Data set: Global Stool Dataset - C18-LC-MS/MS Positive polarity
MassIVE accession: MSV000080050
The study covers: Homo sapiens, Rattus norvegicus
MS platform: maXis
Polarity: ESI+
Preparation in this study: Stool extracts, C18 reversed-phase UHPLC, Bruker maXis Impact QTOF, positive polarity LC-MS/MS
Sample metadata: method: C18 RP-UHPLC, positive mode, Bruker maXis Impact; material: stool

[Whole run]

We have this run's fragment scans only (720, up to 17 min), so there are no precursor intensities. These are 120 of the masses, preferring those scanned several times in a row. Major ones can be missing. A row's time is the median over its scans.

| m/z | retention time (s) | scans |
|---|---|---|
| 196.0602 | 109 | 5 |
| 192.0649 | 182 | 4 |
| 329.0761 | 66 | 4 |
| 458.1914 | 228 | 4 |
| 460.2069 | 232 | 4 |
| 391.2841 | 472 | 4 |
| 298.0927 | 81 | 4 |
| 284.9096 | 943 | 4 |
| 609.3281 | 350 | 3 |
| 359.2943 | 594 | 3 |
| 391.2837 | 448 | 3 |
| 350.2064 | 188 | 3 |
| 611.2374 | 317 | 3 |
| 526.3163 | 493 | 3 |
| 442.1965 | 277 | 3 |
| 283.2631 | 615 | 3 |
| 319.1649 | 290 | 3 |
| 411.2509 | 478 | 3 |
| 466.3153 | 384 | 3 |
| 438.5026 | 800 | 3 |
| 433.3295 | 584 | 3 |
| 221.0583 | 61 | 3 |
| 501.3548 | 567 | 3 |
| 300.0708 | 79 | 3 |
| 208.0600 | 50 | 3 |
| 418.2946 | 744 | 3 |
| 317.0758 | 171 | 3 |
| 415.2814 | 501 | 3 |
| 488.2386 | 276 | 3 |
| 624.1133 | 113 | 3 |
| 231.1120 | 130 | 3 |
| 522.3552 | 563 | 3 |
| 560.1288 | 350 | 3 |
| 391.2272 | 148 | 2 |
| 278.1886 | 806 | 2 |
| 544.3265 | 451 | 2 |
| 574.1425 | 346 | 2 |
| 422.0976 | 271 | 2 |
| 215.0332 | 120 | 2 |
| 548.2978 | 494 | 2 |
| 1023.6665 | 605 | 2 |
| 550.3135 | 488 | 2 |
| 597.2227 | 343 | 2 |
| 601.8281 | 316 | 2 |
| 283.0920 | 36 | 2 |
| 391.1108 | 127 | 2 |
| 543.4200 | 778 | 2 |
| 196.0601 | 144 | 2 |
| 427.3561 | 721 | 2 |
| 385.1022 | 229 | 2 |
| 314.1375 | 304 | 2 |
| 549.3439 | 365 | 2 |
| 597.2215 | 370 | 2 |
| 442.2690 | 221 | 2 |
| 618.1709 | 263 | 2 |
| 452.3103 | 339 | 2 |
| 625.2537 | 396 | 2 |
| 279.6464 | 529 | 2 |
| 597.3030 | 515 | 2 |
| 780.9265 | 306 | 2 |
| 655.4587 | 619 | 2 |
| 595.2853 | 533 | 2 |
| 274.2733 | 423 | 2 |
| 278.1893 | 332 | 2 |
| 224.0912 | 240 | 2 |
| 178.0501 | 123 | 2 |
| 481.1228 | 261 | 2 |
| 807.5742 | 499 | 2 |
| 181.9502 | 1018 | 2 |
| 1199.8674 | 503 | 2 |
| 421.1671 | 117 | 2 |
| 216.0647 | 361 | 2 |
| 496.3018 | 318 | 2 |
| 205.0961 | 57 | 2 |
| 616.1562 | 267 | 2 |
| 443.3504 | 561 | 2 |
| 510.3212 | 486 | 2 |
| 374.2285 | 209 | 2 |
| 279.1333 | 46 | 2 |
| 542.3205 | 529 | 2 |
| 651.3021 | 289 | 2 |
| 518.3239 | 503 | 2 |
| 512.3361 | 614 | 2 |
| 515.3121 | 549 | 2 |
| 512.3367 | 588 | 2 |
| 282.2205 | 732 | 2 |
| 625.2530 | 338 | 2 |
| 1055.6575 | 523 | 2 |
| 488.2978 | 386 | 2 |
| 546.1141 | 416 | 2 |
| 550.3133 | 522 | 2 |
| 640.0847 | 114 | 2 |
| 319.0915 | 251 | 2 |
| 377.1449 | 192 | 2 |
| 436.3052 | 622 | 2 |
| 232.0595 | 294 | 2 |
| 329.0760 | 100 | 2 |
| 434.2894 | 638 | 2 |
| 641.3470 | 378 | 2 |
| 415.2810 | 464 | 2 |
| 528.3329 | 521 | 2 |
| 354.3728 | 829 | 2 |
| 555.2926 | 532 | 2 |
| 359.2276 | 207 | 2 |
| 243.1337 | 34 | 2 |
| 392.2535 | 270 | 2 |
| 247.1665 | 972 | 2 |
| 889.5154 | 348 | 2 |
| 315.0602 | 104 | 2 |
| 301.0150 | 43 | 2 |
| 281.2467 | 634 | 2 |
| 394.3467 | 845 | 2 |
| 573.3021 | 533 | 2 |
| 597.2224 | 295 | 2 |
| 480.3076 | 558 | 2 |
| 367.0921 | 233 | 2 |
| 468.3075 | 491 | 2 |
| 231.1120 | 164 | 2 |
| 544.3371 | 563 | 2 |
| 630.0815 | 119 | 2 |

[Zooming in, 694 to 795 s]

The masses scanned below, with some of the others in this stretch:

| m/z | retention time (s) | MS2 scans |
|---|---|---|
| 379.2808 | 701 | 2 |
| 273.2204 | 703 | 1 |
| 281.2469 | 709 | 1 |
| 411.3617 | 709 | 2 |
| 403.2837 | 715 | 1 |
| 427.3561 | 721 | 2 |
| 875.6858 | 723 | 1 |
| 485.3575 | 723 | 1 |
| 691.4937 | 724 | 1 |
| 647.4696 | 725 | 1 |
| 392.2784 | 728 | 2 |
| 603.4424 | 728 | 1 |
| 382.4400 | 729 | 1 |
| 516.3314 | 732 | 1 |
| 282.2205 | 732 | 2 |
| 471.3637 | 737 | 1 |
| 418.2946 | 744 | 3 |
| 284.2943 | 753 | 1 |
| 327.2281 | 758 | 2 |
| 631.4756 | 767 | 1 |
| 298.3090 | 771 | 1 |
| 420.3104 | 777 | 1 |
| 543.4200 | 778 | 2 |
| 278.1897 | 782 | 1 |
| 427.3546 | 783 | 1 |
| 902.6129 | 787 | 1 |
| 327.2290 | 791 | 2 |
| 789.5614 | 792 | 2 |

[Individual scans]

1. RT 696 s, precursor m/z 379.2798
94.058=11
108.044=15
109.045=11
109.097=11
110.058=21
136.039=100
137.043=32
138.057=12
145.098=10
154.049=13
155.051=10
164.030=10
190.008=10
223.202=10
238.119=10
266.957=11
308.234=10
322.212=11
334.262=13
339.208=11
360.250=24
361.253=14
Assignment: Best ion formula, uncertain: C21H40NaO4+. Another ion of the same compound would help confirm this. Much of the strong signal is not assigned to this ion.

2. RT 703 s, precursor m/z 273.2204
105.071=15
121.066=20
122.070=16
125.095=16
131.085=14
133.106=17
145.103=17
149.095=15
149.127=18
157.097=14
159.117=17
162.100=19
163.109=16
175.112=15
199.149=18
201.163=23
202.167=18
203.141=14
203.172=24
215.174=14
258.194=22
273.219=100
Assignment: The ion is C19H29O+. Much of the strong signal is not assigned to this ion.

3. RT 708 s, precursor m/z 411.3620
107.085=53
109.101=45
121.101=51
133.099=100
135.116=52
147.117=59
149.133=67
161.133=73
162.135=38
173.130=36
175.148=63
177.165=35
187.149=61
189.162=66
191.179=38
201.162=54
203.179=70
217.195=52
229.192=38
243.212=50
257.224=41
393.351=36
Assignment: Ion C29H47O+, likely [M+H]+ of C29H46O; structure open. Estimated probability 0.82.
Candidates for C29H46O [M+H]+, with the chance of each:
0.29 CC1(C)CCC2CCC3(C)C(=CCC4C5(C)CCC(=O)C(C)(C)C5CCC43C)C2C1
0.03 CC1CCC2(C)CCC3(C)C(=CCC4C5(C)CCC(=O)C(C)C5CCC43C)C2C1C
0.68 other
Annotated peaks:
393.351: C29H45+ (loss of H2O)
257.224: C19H29+
217.195: C16H25+
203.179: C15H23+
201.162: C15H21+
191.179: C14H23+
189.162: C14H21+
175.148: C13H19+
161.133: C12H17+
149.133: C11H17+
147.117: C11H15+
135.116: C10H15+
121.101: C9H13+
109.101: C8H13+
107.085: C8H11+

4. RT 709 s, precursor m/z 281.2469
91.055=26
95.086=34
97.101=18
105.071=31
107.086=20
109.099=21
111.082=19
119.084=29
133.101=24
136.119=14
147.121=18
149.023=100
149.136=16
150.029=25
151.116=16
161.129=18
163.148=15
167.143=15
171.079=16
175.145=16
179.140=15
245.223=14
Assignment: The ion is C18H33O2+. Much of the strong signal is not assigned to this ion.

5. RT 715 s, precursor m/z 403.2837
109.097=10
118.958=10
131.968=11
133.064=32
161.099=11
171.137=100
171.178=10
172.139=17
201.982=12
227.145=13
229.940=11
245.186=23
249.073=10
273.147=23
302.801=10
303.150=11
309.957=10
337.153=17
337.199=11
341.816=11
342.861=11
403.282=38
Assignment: Best ion formula, uncertain: C25H39O4+. This scan alone may not settle the call.

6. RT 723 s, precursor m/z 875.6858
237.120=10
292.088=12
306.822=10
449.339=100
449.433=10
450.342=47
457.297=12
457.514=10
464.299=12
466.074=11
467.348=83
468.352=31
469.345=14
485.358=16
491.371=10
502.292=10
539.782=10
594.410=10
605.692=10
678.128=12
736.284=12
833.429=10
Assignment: Best ion formula, uncertain: C58H92NaO4+. Another ion of the same compound would help confirm this. Estimated probability 0.72.

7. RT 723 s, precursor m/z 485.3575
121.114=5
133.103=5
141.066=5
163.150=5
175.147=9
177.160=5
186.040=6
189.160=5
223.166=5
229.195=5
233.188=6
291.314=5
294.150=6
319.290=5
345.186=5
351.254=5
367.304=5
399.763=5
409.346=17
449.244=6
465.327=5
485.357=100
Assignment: Formula: undetermined. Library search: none.

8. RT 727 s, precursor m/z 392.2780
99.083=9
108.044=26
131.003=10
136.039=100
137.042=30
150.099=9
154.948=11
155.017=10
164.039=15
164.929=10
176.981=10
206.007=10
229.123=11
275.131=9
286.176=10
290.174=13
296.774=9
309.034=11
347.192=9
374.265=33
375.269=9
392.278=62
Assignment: Best ion formula, uncertain: C23H38NO4+. Estimated probability 0.80.
Annotated peaks:
392.278: C23H38NO4+ precursor
290.174: C17H24NO3+
136.039: C7H6NO2+
108.044: C6H6NO+

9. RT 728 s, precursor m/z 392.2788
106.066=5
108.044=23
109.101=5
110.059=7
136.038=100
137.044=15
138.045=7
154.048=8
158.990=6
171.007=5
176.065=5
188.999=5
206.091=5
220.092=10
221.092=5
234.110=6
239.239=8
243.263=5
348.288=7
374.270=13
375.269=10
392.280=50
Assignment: Ion C23H38NO4+, likely [M+H]+ of C23H37NO4; structure open. Estimated probability 0.74.
Annotated peaks:
392.280: C23H38NO4+ precursor
348.288: C22H38NO2+ (loss of CO2)
234.110: C13H16NO3+
136.038: C7H6NO2+
110.059: C6H8NO+
109.101: C8H13+
108.044: C6H6NO+

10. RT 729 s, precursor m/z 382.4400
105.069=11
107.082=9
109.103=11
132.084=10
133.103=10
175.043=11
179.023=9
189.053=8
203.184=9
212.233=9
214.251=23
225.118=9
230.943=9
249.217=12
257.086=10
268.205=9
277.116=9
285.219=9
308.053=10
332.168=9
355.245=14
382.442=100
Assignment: Best ion formula, uncertain: C26H56N+.

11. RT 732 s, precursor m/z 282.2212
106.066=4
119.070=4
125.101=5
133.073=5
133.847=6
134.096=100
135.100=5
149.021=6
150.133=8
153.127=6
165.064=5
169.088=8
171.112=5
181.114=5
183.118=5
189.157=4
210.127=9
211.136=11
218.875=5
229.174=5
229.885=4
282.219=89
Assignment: [M+H]+ of C20H27N; a weak lead is DBDPA, CC(C)(C)c1ccc(Nc2ccc(C(C)(C)C)cc2)cc1 or something close to it. Estimated probability 0.56. Class: Benzene and substituted derivatives.
Candidates for C20H27N [M+H]+, with the chance of each:
0.47 DBDPA, CC(C)(C)c1ccc(Nc2ccc(C(C)(C)C)cc2)cc1
0.04 N-phenyl-4-(2,4,4-trimethylpentan-2-yl)aniline, CC(C)(C)CC(C)(C)c1ccc(Nc2ccccc2)cc1
0.49 other
Annotated peaks:
282.219: C20H28N+ precursor
210.127: C15H16N+ (loss of C5H12)
134.096: C9H12N+
106.066: C7H8N+

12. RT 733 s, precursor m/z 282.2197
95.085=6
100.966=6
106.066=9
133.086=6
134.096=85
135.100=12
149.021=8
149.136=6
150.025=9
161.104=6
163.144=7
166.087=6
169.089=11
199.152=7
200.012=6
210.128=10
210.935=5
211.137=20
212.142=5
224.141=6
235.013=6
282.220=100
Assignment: Ion C20H28N+, likely [M+H]+ of C20H27N; structure open. This scan alone may not settle the call. Estimated probability 0.82.
Annotated peaks:
282.220: C20H28N+ precursor
224.141: C16H18N+ (loss of C4H10)
210.128: C15H16N+ (loss of C5H12)
169.089: C12H11N+•
134.096: C9H12N+
95.085: C7H11+

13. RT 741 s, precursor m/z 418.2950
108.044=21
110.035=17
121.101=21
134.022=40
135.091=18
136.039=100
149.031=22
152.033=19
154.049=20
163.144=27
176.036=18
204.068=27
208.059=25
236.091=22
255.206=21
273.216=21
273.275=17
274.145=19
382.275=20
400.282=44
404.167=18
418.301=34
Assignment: The ion is C25H40NO4+. Much of the strong signal is not assigned to this ion.

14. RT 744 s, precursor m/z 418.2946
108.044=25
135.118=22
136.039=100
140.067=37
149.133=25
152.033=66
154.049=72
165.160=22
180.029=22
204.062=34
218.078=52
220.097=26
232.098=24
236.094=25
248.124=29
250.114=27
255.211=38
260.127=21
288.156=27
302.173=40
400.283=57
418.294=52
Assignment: Best ion formula, uncertain: C25H40NO4+. Estimated probability 0.88.
Annotated peaks:
418.294: C25H40NO4+ precursor
400.283: C25H38NO3+ (loss of H2O)
302.173: C18H24NO3+
288.156: C17H22NO3+
260.127: C15H18NO3+
255.211: C19H27+
220.097: C12H14NO3+
180.029: C8H6NO4+
154.049: C7H8NO3+
152.033: C7H6NO3+
136.039: C7H6NO2+
108.044: C6H6NO+

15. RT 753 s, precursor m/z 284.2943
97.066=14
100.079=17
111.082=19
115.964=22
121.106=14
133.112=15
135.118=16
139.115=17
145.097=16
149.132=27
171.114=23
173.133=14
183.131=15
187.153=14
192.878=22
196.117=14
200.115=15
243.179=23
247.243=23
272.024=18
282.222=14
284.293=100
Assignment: Best ion formula, uncertain: C18H38NO+. This scan alone may not settle the call. Much of the strong signal is not assigned to this ion.

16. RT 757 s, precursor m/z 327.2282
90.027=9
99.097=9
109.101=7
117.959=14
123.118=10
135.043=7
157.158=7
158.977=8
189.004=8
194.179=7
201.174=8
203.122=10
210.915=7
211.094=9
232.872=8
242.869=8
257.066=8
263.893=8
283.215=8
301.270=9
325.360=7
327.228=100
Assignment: Best ion formula, uncertain: C20H32NaO2+. This scan alone may not settle the call.

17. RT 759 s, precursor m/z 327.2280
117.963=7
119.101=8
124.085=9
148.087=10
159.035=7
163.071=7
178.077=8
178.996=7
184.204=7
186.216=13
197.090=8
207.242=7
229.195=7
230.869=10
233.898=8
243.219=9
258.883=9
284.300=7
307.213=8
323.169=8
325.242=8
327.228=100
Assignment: Best ion formula, uncertain: C20H32NaO2+. This scan alone may not settle the call.

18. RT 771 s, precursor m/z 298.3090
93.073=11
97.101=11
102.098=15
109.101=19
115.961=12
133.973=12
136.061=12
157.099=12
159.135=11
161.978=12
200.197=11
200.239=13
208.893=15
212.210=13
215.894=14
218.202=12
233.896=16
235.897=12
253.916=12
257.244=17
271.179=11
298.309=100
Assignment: Best ion formula, uncertain: C19H40NO+. This scan alone may not settle the call. Much of the strong signal is not assigned to this ion.

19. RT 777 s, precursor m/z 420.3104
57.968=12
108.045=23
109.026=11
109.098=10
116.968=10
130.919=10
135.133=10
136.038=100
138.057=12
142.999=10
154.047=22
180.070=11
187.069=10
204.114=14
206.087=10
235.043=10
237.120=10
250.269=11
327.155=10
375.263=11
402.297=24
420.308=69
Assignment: The ion is C25H42NO4+.

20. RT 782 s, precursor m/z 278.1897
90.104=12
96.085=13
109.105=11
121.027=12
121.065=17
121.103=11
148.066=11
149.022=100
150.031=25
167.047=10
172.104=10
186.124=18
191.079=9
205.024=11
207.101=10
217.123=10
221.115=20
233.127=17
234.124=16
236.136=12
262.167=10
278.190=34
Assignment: Best ion formula, uncertain: C20H24N+. This scan alone may not settle the call. Much of the strong signal is not assigned to this ion.

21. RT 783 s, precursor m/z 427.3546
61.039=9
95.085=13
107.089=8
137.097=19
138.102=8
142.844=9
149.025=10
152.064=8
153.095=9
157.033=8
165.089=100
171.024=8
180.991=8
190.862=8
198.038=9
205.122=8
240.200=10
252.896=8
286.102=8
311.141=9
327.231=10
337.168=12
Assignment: The ion is C29H47O2+. This scan alone may not settle the call. Estimated probability 0.92.
Annotated peaks:
327.231: C22H31O2+
205.122: C13H17O2+
165.089: C10H13O2+
95.085: C7H11+

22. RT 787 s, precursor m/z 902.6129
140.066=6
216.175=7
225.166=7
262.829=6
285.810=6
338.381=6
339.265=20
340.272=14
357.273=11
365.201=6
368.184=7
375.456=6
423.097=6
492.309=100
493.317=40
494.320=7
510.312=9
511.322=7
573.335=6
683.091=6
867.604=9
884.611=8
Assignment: Formula: undetermined. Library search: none.

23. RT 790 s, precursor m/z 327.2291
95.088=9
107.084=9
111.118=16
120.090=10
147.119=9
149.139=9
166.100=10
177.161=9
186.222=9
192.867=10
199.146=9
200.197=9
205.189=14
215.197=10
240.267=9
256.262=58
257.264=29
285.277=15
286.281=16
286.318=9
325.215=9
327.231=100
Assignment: Formula: undetermined. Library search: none.

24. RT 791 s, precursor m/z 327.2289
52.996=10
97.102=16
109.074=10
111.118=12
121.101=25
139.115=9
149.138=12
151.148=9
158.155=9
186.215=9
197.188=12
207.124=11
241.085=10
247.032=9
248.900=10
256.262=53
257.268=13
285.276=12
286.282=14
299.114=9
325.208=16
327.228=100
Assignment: By mass alone: 151.148 C11H19+, 121.101 C9H13+, 97.102 C7H13+. Formula: undetermined. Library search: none.

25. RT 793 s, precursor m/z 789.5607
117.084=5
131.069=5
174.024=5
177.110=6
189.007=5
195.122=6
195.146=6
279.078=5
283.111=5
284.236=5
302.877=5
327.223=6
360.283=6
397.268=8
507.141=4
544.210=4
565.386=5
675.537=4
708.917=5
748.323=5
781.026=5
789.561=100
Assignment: Best ion formula, uncertain: C48H78NaO7+. This scan alone may not settle the call.

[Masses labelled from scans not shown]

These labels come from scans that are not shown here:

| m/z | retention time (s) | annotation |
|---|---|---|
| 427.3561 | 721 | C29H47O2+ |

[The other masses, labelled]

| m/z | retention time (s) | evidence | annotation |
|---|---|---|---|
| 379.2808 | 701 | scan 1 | tentatively C21H40NaO4+ (the spectrum may be mixed) |
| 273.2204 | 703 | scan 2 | probably C19H29O+ (the spectrum may be mixed) |
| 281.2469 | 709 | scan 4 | probably C18H33O2+ (the spectrum may be mixed) |
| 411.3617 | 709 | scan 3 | probably C29H46O [M+H]+ |
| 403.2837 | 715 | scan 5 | tentatively C25H39O4+ |
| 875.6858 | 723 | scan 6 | tentatively C58H92NaO4+ |
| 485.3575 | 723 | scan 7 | unknown |
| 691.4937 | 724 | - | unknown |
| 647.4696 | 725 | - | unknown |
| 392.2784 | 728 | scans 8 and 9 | probably C23H37NO4 [M+H]+ |
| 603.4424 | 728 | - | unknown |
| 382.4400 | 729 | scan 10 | tentatively C26H56N+ |
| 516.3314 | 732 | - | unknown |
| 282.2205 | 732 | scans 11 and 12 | tentatively DBDPA or an isomer, C20H27N [M+H]+, usually a lab contaminant |
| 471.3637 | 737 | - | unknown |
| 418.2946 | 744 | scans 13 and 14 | probably C25H40NO4+ (the spectrum may be mixed) |
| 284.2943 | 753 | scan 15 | tentatively C18H38NO+ (the spectrum may be mixed) |
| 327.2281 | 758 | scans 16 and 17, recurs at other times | tentatively C20H32NaO2+ (perhaps background, or a peak's tail) |
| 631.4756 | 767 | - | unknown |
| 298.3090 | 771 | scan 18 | tentatively C19H40NO+ (the spectrum may be mixed) |
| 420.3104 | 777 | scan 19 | probably C25H42NO4+ |
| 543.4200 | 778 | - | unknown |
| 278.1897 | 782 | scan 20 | tentatively C20H24N+ (the spectrum may be mixed) |
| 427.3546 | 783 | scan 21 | probably C29H47O2+ |
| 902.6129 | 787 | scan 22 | unknown |
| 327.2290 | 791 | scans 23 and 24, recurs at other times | unknown (perhaps background, or a peak's tail) |
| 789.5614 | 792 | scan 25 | tentatively C48H78NaO7+ |